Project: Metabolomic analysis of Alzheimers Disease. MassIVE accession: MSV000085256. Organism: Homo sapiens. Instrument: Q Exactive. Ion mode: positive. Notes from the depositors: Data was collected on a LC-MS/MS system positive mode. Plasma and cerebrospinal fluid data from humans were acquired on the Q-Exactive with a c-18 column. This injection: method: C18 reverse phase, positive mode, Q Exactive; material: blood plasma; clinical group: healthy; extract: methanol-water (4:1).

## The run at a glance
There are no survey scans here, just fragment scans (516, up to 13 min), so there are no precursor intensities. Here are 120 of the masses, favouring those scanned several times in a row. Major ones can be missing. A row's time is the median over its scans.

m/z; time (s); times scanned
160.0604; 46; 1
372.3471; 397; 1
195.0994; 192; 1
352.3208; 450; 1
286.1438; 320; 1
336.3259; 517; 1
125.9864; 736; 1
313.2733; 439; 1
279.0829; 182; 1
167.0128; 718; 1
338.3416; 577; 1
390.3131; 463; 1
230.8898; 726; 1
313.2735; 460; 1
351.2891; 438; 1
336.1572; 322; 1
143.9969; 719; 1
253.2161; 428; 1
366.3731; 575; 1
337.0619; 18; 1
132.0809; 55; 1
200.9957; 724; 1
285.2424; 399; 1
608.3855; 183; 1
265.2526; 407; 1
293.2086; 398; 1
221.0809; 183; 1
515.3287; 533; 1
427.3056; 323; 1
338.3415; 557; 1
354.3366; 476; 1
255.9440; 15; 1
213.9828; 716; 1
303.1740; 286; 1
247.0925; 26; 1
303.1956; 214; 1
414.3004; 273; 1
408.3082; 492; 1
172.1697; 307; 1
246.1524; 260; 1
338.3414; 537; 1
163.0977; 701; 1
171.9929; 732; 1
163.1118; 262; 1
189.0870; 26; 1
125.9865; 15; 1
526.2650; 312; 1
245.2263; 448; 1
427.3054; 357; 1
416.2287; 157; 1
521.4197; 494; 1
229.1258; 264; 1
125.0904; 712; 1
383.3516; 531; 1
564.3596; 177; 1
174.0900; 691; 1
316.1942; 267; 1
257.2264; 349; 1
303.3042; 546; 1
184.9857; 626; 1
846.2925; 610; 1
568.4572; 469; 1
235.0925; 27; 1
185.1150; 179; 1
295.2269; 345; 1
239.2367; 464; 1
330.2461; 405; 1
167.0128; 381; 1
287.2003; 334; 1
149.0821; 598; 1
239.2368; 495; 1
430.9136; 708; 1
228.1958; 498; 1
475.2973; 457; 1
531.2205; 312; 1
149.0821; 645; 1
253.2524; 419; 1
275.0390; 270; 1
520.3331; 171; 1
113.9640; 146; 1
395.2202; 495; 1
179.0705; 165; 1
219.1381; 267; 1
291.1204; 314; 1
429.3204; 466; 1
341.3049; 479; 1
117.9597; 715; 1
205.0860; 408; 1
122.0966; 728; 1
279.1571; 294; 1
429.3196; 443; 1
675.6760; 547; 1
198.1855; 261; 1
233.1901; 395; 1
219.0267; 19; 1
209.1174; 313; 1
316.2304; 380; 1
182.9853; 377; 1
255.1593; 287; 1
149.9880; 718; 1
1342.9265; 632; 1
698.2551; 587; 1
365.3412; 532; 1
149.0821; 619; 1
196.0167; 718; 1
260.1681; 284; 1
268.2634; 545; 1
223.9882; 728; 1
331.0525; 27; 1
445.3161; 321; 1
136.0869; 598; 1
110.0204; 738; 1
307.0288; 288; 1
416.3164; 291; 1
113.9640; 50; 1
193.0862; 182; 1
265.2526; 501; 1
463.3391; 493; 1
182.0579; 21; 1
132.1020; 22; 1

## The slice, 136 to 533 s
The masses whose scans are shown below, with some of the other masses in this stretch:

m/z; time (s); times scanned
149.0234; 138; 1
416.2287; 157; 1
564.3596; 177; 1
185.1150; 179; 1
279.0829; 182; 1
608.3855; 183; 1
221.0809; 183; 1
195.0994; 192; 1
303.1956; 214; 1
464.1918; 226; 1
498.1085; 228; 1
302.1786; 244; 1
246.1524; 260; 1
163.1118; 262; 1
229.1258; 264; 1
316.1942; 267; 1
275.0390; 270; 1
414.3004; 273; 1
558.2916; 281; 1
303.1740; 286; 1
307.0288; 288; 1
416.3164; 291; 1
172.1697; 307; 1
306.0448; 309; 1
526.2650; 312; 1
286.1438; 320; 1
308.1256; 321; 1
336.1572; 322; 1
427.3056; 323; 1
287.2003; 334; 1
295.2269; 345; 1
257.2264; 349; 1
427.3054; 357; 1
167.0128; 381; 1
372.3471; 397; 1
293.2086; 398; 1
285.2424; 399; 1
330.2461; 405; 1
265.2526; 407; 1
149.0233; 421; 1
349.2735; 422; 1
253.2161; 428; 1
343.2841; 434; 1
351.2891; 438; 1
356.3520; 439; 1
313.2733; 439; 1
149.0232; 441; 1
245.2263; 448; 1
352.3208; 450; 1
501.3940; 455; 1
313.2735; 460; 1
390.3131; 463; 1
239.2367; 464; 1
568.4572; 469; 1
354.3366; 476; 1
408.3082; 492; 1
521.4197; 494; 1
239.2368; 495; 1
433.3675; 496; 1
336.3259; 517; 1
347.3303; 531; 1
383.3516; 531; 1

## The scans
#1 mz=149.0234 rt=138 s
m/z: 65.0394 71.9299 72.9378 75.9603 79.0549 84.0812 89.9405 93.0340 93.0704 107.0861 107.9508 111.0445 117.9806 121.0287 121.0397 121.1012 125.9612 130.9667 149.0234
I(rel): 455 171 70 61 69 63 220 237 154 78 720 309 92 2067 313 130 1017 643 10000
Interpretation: Reads as inorganic or metal-containing ion.

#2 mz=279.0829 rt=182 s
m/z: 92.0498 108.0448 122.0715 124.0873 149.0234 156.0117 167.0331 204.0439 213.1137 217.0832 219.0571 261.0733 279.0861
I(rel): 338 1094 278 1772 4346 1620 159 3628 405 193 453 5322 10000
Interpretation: Tentative composition C12H16NaO6+.
Peak formulas, by exact mass: 149.0234 = C8H5O3+; 261.0733 = C12H14NaO5+ loss of H2O; 279.0861 = C12H16NaO6+ (precursor)

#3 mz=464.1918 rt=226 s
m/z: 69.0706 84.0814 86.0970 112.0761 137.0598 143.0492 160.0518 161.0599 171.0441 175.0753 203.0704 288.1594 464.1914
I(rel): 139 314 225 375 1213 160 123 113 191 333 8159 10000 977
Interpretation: The ion is C23H30NO9+.

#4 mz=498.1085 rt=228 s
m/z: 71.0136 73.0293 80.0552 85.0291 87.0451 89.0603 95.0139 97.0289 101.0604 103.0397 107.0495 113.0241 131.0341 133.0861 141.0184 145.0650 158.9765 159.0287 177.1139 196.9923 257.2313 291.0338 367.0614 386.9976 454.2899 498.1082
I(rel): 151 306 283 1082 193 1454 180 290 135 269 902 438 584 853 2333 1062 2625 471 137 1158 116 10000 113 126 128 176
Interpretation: Fragments with one fitting formula: 133.0861 C6H13O3+, 107.0495 C7H7O+, 89.0603 C4H9O2+, 85.0291 C4H5O2+.

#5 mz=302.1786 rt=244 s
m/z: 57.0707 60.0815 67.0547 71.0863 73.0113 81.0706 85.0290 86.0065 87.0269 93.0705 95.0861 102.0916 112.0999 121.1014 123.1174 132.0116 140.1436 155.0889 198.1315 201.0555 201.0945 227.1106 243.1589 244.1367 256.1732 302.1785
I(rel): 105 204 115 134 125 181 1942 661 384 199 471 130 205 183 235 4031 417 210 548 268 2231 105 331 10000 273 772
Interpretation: C15H28NO3S+; most likely C15H27NO3S as [M+H]+. No structure assigned. Class: Carboxylic acids and derivatives.
Peak formulas, by exact mass: 85.0290 = C4H5O2+; 86.0065 = C3H4NS+; 95.0861 = C7H11+; 132.0116 = C4H6NO2S+; 140.1436 = C9H18N+; 198.1315 = C11H20NS+; 201.0945 = C10H17O2S+; 244.1367 = C12H22NO2S+ loss of C3H6O; 302.1785 = C15H28NO3S+ (precursor)

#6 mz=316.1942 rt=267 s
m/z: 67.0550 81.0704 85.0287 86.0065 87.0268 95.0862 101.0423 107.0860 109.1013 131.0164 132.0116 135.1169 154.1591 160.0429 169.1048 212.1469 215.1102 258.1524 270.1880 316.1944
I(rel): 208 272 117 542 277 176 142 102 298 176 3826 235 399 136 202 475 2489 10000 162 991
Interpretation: C16H30NO3S+; most likely C16H29NO3S as [M+H]+. No structure assigned.
Peak formulas, by exact mass: 86.0065 = C3H4NS+; 132.0116 = C4H6NO2S+; 212.1469 = C12H22NS+; 215.1102 = C11H19O2S+; 258.1524 = C13H24NO2S+ loss of C3H6O; 316.1944 = C16H30NO3S+ (precursor)

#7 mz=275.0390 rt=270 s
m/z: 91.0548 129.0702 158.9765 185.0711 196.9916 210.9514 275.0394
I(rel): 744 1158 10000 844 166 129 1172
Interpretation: Tentative composition C16H13Cl2+.
Peak formulas, by exact mass: 91.0548 = C7H7+; 129.0702 = C10H9+; 158.9765 = C7H5Cl2+; 275.0394 = C16H13Cl2+ (precursor)

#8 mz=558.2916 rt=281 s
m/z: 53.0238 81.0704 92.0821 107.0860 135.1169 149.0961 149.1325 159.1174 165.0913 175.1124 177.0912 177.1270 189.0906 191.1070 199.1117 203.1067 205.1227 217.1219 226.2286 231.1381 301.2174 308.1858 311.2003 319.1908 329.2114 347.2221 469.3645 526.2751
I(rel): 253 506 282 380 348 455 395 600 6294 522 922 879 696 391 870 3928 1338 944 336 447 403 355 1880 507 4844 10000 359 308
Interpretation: C27H44NO11+; most likely C27H40O11 as [M+NH4]+. No structure assigned.
Peak formulas, by exact mass: 81.0704 = C6H9+; 149.0961 = C10H13O+; 159.1174 = C12H15+; 165.0913 = C10H13O2+; 175.1124 = C12H15O+; 177.0912 = C11H13O2+; 199.1117 = C14H15O+; 203.1067 = C13H15O2+; 205.1227 = C13H17O2+; 231.1381 = C15H19O2+; 301.2174 = C20H29O2+; 319.1908 = C19H27O4+; 329.2114 = C21H29O3+; 347.2221 = C21H31O4+

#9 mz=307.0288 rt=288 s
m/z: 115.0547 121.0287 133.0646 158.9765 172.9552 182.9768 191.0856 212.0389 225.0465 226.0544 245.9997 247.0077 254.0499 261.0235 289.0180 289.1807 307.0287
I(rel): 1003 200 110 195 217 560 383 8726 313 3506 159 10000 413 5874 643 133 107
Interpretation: C16H13Cl2O2+; most likely C16H12Cl2O2 as [M+H]+. No structure assigned.
Peak formulas, by exact mass: 115.0547 = C9H7+; 182.9768 = C9H5Cl2+; 212.0389 = C14H9Cl+•; 226.0544 = C15H11Cl+•; 247.0077 = C14H9Cl2+ loss of C2H4O2; 261.0235 = C15H11Cl2+ loss of CH2O2; 307.0287 = C16H13Cl2O2+ (precursor)

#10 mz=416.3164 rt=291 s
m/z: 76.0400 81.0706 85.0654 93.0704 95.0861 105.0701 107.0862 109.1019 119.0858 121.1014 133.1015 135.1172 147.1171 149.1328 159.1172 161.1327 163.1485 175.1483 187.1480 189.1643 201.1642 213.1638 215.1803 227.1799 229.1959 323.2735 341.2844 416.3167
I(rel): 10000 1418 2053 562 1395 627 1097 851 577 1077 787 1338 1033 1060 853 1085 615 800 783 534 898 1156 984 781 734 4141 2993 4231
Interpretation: The ion is C26H42NO3+. Class: Steroids and steroid derivatives.
Peak formulas, by exact mass: 76.0400 = C2H6NO2+; 81.0706 = C6H9+; 85.0654 = C5H9O+; 93.0704 = C7H9+; 95.0861 = C7H11+; 105.0701 = C8H9+; 107.0862 = C8H11+; 109.1019 = C8H13+; 119.0858 = C9H11+; 121.1014 = C9H13+; 133.1015 = C10H13+; 135.1172 = C10H15+; 147.1171 = C11H15+; 149.1328 = C11H17+; 159.1172 = C12H15+; 161.1327 = C12H17+; 163.1485 = C12H19+; 175.1483 = C13H19+; 187.1480 = C14H19+; 189.1643 = C14H21+; 201.1642 = C15H21+; 213.1638 = C16H21+; 215.1803 = C16H23+; 227.1799 = C17H23+; 229.1959 = C17H25+; 323.2735 = C24H35+ loss of C2H7NO3; 341.2844 = C24H37O+ loss of C2H5NO2; 416.3167 = C26H42NO3+ (precursor)

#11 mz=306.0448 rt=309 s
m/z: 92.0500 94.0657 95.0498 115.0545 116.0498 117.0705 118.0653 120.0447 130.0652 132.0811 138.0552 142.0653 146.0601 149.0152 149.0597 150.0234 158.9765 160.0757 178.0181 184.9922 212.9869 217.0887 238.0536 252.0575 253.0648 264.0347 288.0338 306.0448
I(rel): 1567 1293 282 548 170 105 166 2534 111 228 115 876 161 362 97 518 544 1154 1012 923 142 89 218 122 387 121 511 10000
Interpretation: C16H14Cl2NO+; most likely C16H13Cl2NO as [M+H]+. No structure assigned.
Peak formulas, by exact mass: 92.0500 = C6H6N+; 94.0657 = C6H8N+; 95.0498 = C6H7O+; 115.0545 = C9H7+; 116.0498 = C8H6N+; 117.0705 = C9H9+; 118.0653 = C8H8N+; 120.0447 = C7H6NO+; 130.0652 = C9H8N+; 132.0811 = C9H10N+; 142.0653 = C10H8N+; 146.0601 = C9H8NO+; 149.0152 = C9H6Cl+; 150.0234 = C9H7Cl+•; 158.9765 = C7H5Cl2+; 160.0757 = C10H10NO+; 178.0181 = C10H7ClO+•; 184.9922 = C9H7Cl2+; 212.9869 = C10H7Cl2O+ loss of C6H7N; 252.0575 = C16H11ClN+; 264.0347 = C14H12Cl2N+ loss of C2H2O; 306.0448 = C16H14Cl2NO+ (precursor)

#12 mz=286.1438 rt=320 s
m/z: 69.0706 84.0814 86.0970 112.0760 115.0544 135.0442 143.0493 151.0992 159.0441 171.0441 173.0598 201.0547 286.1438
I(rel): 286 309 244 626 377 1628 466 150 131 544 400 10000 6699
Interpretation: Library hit: Piperine; C17H19NO3; [M+H]+; O=C(C=CC=Cc1ccc2c(c1)OCO2)N1CCCCC1. Isomers are not excluded.
Peak formulas, by exact mass: 84.0814 = C5H10N+ tetrahydropyridinium (piperidine type); 86.0970 = C5H12N+ from *N1CCCCC1; 112.0760 = C6H10NO+ from *C(=O)N1CCCCC1; 115.0544 = C9H7+; 135.0442 = C8H7O2+; 143.0493 = C10H7O+; 159.0441 = C10H7O2+; 171.0441 = C11H7O2+; 173.0598 = C11H9O2+ from *C=CC=Cc1ccc2c(c1)OCO2; 201.0547 = C12H9O3+ from *C(=O)C=CC=Cc1ccc2c(c1)OCO2; 286.1438 = C17H20NO3+ (precursor)

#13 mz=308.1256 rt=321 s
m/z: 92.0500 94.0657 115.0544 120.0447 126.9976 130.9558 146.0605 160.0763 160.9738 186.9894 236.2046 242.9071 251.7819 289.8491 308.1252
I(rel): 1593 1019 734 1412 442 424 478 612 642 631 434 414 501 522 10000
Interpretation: Elutes with scan 12, and the two masses fit one molecule, C17H19NO3, as [M+H]+ there and [M+Na]+ here. Likely Piperine, O=C(C=CC=Cc1ccc2c(c1)OCO2)N1CCCCC1 (C17H19NO3, [M+Na]+). This ion alone may not settle the call.
Peak formulas, by exact mass: 92.0500 = C6H6N+; 94.0657 = C6H8N+; 115.0544 = C9H7+; 120.0447 = C7H6NO+; 146.0605 = C9H8NO+; 160.0763 = C10H10NO+; 308.1252 = C17H19NNaO3+ (precursor)

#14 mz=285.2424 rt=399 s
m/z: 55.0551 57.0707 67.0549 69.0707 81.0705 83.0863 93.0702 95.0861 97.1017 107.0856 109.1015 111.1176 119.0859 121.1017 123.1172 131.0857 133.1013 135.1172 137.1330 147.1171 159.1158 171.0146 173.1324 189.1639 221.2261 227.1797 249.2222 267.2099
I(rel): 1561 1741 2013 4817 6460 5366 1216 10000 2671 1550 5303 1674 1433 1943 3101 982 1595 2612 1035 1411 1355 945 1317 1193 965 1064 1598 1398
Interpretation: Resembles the [M+H]+ spectrum of FA 18:1;O2 (m/z 315.2530); the precursor differs by -CH2O. Likely C17H32O3, observed as [M+H]+. The scaffold is a hypothesis.
Peak formulas, by exact mass: 55.0551 = C4H7+; 57.0707 = C4H9+; 67.0549 = C5H7+; 69.0707 = C5H9+; 81.0705 = C6H9+; 83.0863 = C6H11+; 93.0702 = C7H9+; 95.0861 = C7H11+; 97.1017 = C7H13+; 107.0856 = C8H11+; 109.1015 = C8H13+; 119.0859 = C9H11+; 121.1017 = C9H13+; 123.1172 = C9H15+; 131.0857 = C10H11+; 135.1172 = C10H15+; 137.1330 = C10H17+; 147.1171 = C11H15+; 249.2222 = C17H29O+ loss of 2 H2O

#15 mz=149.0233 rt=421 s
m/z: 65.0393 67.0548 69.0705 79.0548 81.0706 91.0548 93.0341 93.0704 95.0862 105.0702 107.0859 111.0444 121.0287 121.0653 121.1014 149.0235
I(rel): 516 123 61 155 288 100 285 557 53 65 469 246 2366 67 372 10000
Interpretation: The ion is C8H5O3+.
Peak formulas, by exact mass: 65.0393 = C5H5+ loss of C3O3; 93.0341 = C6H5O+ loss of C2O2; 121.0287 = C7H5O2+ loss of CO; 149.0235 = C8H5O3+ (precursor)

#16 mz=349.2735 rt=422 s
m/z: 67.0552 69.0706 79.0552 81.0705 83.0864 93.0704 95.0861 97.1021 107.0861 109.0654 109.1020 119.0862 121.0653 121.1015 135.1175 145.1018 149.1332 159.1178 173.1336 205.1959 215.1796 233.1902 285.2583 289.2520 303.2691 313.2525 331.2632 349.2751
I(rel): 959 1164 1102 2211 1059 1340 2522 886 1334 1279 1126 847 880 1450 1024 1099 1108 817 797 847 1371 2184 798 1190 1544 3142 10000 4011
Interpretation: The ion is C22H37O3+.
Peak formulas, by exact mass: 67.0552 = C5H7+; 69.0706 = C5H9+; 79.0552 = C6H7+; 81.0705 = C6H9+; 83.0864 = C6H11+; 93.0704 = C7H9+; 95.0861 = C7H11+; 97.1021 = C7H13+; 107.0861 = C8H11+; 109.0654 = C7H9O+; 109.1020 = C8H13+; 119.0862 = C9H11+; 121.0653 = C8H9O+; 121.1015 = C9H13+; 135.1175 = C10H15+; 145.1018 = C11H13+; 149.1332 = C11H17+; 159.1178 = C12H15+; 173.1336 = C13H17+; 205.1959 = C15H25+; 215.1796 = C16H23+; 233.1902 = C16H25O+; 285.2583 = C21H33+ loss of CH2O2 + H2O; 303.2691 = C21H35O+ loss of CH2O2; 331.2632 = C22H35O2+ loss of H2O; 349.2751 = C22H37O3+ (precursor)
Possible structures for C22H38O4 [M+H-H2O]+ (probability): 7-[2-(3-hydroxydec-1-enyl)-5-oxocyclopentyl]heptanoic acid, CCCCCCCC(O)C=CC1CCC(=O)C1CCCCCCC(=O)O: 12%; CCCCCC(O)C=CC1CCC(=O)C1CCCCC(C)(C)CC(=O)O: 8%; none of these: 80%

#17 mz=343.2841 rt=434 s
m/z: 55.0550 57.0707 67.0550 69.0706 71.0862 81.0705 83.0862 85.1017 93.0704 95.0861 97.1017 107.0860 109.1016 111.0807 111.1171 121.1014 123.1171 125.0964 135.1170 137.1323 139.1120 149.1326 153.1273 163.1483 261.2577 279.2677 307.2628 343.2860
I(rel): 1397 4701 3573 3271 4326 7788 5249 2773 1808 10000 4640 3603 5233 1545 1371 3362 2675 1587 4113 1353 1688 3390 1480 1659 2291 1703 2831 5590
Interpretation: C20H39O4+; most likely C20H38O4 as [M+H]+. No structure assigned.
Peak formulas, by exact mass: 55.0550 = C4H7+; 57.0707 = C4H9+; 67.0550 = C5H7+; 69.0706 = C5H9+; 71.0862 = C5H11+; 81.0705 = C6H9+; 83.0862 = C6H11+; 85.1017 = C6H13+; 93.0704 = C7H9+; 95.0861 = C7H11+; 97.1017 = C7H13+; 107.0860 = C8H11+; 109.1016 = C8H13+; 111.0807 = C7H11O+; 111.1171 = C8H15+; 121.1014 = C9H13+; 123.1171 = C9H15+; 125.0964 = C8H13O+; 135.1170 = C10H15+; 137.1323 = C10H17+; 139.1120 = C9H15O+; 149.1326 = C11H17+; 153.1273 = C10H17O+; 163.1483 = C12H19+; 261.2577 = C19H33+; 343.2860 = C20H39O4+ (precursor)
Possible structures for C20H38O4 [M+H]+ (probability): Eicosanedioic acid, O=C(O)CCCCCCCCCCCCCCCCCCC(=O)O: 42%; none of these: 58%

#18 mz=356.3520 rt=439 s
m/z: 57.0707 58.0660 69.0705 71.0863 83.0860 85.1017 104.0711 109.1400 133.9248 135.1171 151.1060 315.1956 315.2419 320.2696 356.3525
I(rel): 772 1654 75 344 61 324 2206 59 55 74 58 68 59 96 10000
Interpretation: The ion is C22H46NO2+. Class: Carboxylic acids and derivatives.
Peak formulas, by exact mass: 57.0707 = C4H9+; 58.0660 = C3H8N+; 71.0863 = C5H11+; 85.1017 = C6H13+; 104.0711 = C4H10NO2+; 356.3525 = C22H46NO2+ (precursor)
Possible structures for C22H45NO2 [M+H]+ (probability): carboxymethyl-dimethyl-octadecylazanium, CCCCCCCCCCCCCCCCCC[N+](C)(C)CC(=O)[O-]: 45%; none of these: 55%

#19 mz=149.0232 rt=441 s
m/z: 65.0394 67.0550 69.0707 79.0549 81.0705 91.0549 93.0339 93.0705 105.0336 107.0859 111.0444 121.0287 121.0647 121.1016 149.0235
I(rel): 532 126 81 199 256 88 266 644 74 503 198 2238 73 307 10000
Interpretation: The ion is C8H5O3+.
Peak formulas, by exact mass: 65.0394 = C5H5+ loss of C3O3; 93.0339 = C6H5O+ loss of C2O2; 121.0287 = C7H5O2+ loss of CO; 149.0235 = C8H5O3+ (precursor)

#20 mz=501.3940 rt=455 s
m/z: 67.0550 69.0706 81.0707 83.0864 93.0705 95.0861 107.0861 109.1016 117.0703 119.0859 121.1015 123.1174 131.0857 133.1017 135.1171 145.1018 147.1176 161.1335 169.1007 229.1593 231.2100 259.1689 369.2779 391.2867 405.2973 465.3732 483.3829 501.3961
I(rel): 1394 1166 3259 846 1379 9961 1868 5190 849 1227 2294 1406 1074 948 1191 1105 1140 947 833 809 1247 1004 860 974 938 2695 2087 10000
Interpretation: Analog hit: Dipterocarpol | CC(C)=CCCC(C)(O)C1CCC2(C)C1CCC1C3(C)CCC(=O)C(C)(C)C3CCC12C | [M+H]+ | delta +58.0055 | +C2H2O2. So [M+H]+ of C32H52O4. The formula is firmer than the structure.
Peak formulas, by exact mass: 67.0550 = C5H7+; 69.0706 = C5H9+; 81.0707 = C6H9+; 83.0864 = C6H11+; 93.0705 = C7H9+; 95.0861 = C7H11+; 107.0861 = C8H11+; 109.1016 = C8H13+; 119.0859 = C9H11+; 121.1015 = C9H13+; 123.1174 = C9H15+; 131.0857 = C10H11+; 133.1017 = C10H13+; 135.1171 = C10H15+; 145.1018 = C11H13+; 147.1176 = C11H15+; 161.1335 = C12H17+; 465.3732 = C32H49O2+ loss of 2 H2O; 501.3961 = C32H53O4+ (precursor)

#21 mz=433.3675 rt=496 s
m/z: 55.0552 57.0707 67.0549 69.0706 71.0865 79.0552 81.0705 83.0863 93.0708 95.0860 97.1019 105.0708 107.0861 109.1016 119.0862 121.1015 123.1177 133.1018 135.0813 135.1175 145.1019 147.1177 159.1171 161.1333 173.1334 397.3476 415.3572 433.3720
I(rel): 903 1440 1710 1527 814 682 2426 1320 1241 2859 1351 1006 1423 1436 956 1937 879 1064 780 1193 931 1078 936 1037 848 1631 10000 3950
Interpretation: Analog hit: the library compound | C=C(C)C1CCC2(C)C(CCC3C4(C)CCC(C)(C)C(O)C4CCC32C)C1(C)CCC(=O)O | [M+H]+ | delta -26.0157 | -C2H2. Likely C28H48O3, observed as [M+H]+. The link is tentative.
Peak formulas, by exact mass: 55.0552 = C4H7+; 57.0707 = C4H9+; 67.0549 = C5H7+; 69.0706 = C5H9+; 79.0552 = C6H7+; 81.0705 = C6H9+; 83.0863 = C6H11+; 93.0708 = C7H9+; 95.0860 = C7H11+; 97.1019 = C7H13+; 105.0708 = C8H9+; 107.0861 = C8H11+; 109.1016 = C8H13+; 119.0862 = C9H11+; 121.1015 = C9H13+; 123.1177 = C9H15+; 133.1018 = C10H13+; 135.1175 = C10H15+; 145.1019 = C11H13+; 147.1177 = C11H15+; 397.3476 = C28H45O+ loss of 2 H2O; 415.3572 = C28H47O2+ loss of H2O; 433.3720 = C28H49O3+ (precursor)

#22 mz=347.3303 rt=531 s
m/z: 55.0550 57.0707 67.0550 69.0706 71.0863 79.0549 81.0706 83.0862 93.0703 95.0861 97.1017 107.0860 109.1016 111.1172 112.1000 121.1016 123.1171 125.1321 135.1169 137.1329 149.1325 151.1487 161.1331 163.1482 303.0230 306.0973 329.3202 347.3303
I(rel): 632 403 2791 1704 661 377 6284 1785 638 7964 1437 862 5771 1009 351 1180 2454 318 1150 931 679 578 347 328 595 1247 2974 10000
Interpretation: The ion is C24H43O+.
Peak formulas, by exact mass: 55.0550 = C4H7+; 57.0707 = C4H9+; 67.0550 = C5H7+; 69.0706 = C5H9+; 71.0863 = C5H11+; 79.0549 = C6H7+; 81.0706 = C6H9+; 83.0862 = C6H11+; 93.0703 = C7H9+; 95.0861 = C7H11+; 97.1017 = C7H13+; 107.0860 = C8H11+; 109.1016 = C8H13+; 111.1172 = C8H15+; 121.1016 = C9H13+; 123.1171 = C9H15+; 135.1169 = C10H15+; 137.1329 = C10H17+; 149.1325 = C11H17+; 151.1487 = C11H19+; 161.1331 = C12H17+; 163.1482 = C12H19+; 347.3303 = C24H43O+ (precursor)

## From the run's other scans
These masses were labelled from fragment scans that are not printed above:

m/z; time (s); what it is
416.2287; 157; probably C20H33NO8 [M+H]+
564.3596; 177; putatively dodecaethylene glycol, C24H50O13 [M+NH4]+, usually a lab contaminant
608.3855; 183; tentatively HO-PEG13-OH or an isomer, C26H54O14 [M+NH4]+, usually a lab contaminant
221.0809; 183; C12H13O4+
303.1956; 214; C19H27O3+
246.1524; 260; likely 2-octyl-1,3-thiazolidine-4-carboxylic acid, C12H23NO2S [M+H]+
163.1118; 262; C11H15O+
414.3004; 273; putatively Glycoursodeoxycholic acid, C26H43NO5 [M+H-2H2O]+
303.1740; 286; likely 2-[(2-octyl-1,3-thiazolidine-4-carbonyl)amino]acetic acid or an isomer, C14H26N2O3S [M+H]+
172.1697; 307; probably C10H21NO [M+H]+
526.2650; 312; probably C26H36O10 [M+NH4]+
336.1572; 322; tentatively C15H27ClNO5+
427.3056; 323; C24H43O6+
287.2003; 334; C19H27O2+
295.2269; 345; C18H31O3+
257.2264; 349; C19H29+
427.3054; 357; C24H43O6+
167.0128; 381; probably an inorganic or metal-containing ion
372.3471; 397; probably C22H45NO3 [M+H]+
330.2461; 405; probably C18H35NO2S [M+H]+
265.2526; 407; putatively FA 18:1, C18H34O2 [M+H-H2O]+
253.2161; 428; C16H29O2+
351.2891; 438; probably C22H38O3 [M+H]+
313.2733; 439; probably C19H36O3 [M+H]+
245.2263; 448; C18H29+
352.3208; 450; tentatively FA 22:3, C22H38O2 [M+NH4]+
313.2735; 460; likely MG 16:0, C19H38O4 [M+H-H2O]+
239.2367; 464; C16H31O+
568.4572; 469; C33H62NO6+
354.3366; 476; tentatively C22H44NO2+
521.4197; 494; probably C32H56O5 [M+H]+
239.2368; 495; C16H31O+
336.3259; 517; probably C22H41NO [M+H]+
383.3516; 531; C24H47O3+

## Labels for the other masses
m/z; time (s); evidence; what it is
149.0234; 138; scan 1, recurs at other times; probably an inorganic or metal-containing ion (perhaps background, or a peak's tail)
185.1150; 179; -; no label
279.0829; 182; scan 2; tentatively C12H16NaO6+
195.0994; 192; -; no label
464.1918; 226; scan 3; probably C23H30NO9+
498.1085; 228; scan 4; no label
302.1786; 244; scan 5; probably C15H27NO3S [M+H]+
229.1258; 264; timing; probably [M+H-NH3]+ of the molecule that gives 246.1524 (likely 2-octyl-1,3-thiazolidine-4-carboxylic acid)
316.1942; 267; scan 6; probably C16H29NO3S [M+H]+
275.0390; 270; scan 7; tentatively C16H13Cl2+
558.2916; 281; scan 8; probably C27H40O11 [M+NH4]+
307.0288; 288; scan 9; probably C16H12Cl2O2 [M+H]+
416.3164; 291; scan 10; C26H42NO3+
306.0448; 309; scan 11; probably C16H13Cl2NO [M+H]+
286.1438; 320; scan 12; putatively Piperine, C17H19NO3 [M+H]+
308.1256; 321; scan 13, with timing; probably [M+Na]+ of the molecule that gives 286.1438 (putatively Piperine)
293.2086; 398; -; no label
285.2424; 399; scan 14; probably C17H32O3 [M+H]+
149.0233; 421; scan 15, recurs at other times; C8H5O3+ (perhaps background, or a peak's tail)
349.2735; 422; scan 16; C22H37O3+
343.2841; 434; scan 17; probably C20H38O4 [M+H]+
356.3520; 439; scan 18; C22H46NO2+
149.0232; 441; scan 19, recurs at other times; C8H5O3+ (perhaps background, or a peak's tail)
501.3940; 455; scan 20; probably C32H52O4 [M+H]+
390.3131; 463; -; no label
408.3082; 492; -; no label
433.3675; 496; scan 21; probably C28H48O3 [M+H]+
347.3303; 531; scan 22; C24H43O+

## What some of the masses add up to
- At 260 s, 2 masses probably come from one molecule, likely 2-octyl-1,3-thiazolidine-4-carboxylic acid (C12H23NO2S): 246.1524 [M+H]+ and 229.1258 [M+H-NH3]+.
- At 320 s, 2 masses probably come from one molecule, putatively Piperine (C17H19NO3): 286.1438 [M+H]+ and 308.1256 [M+Na]+.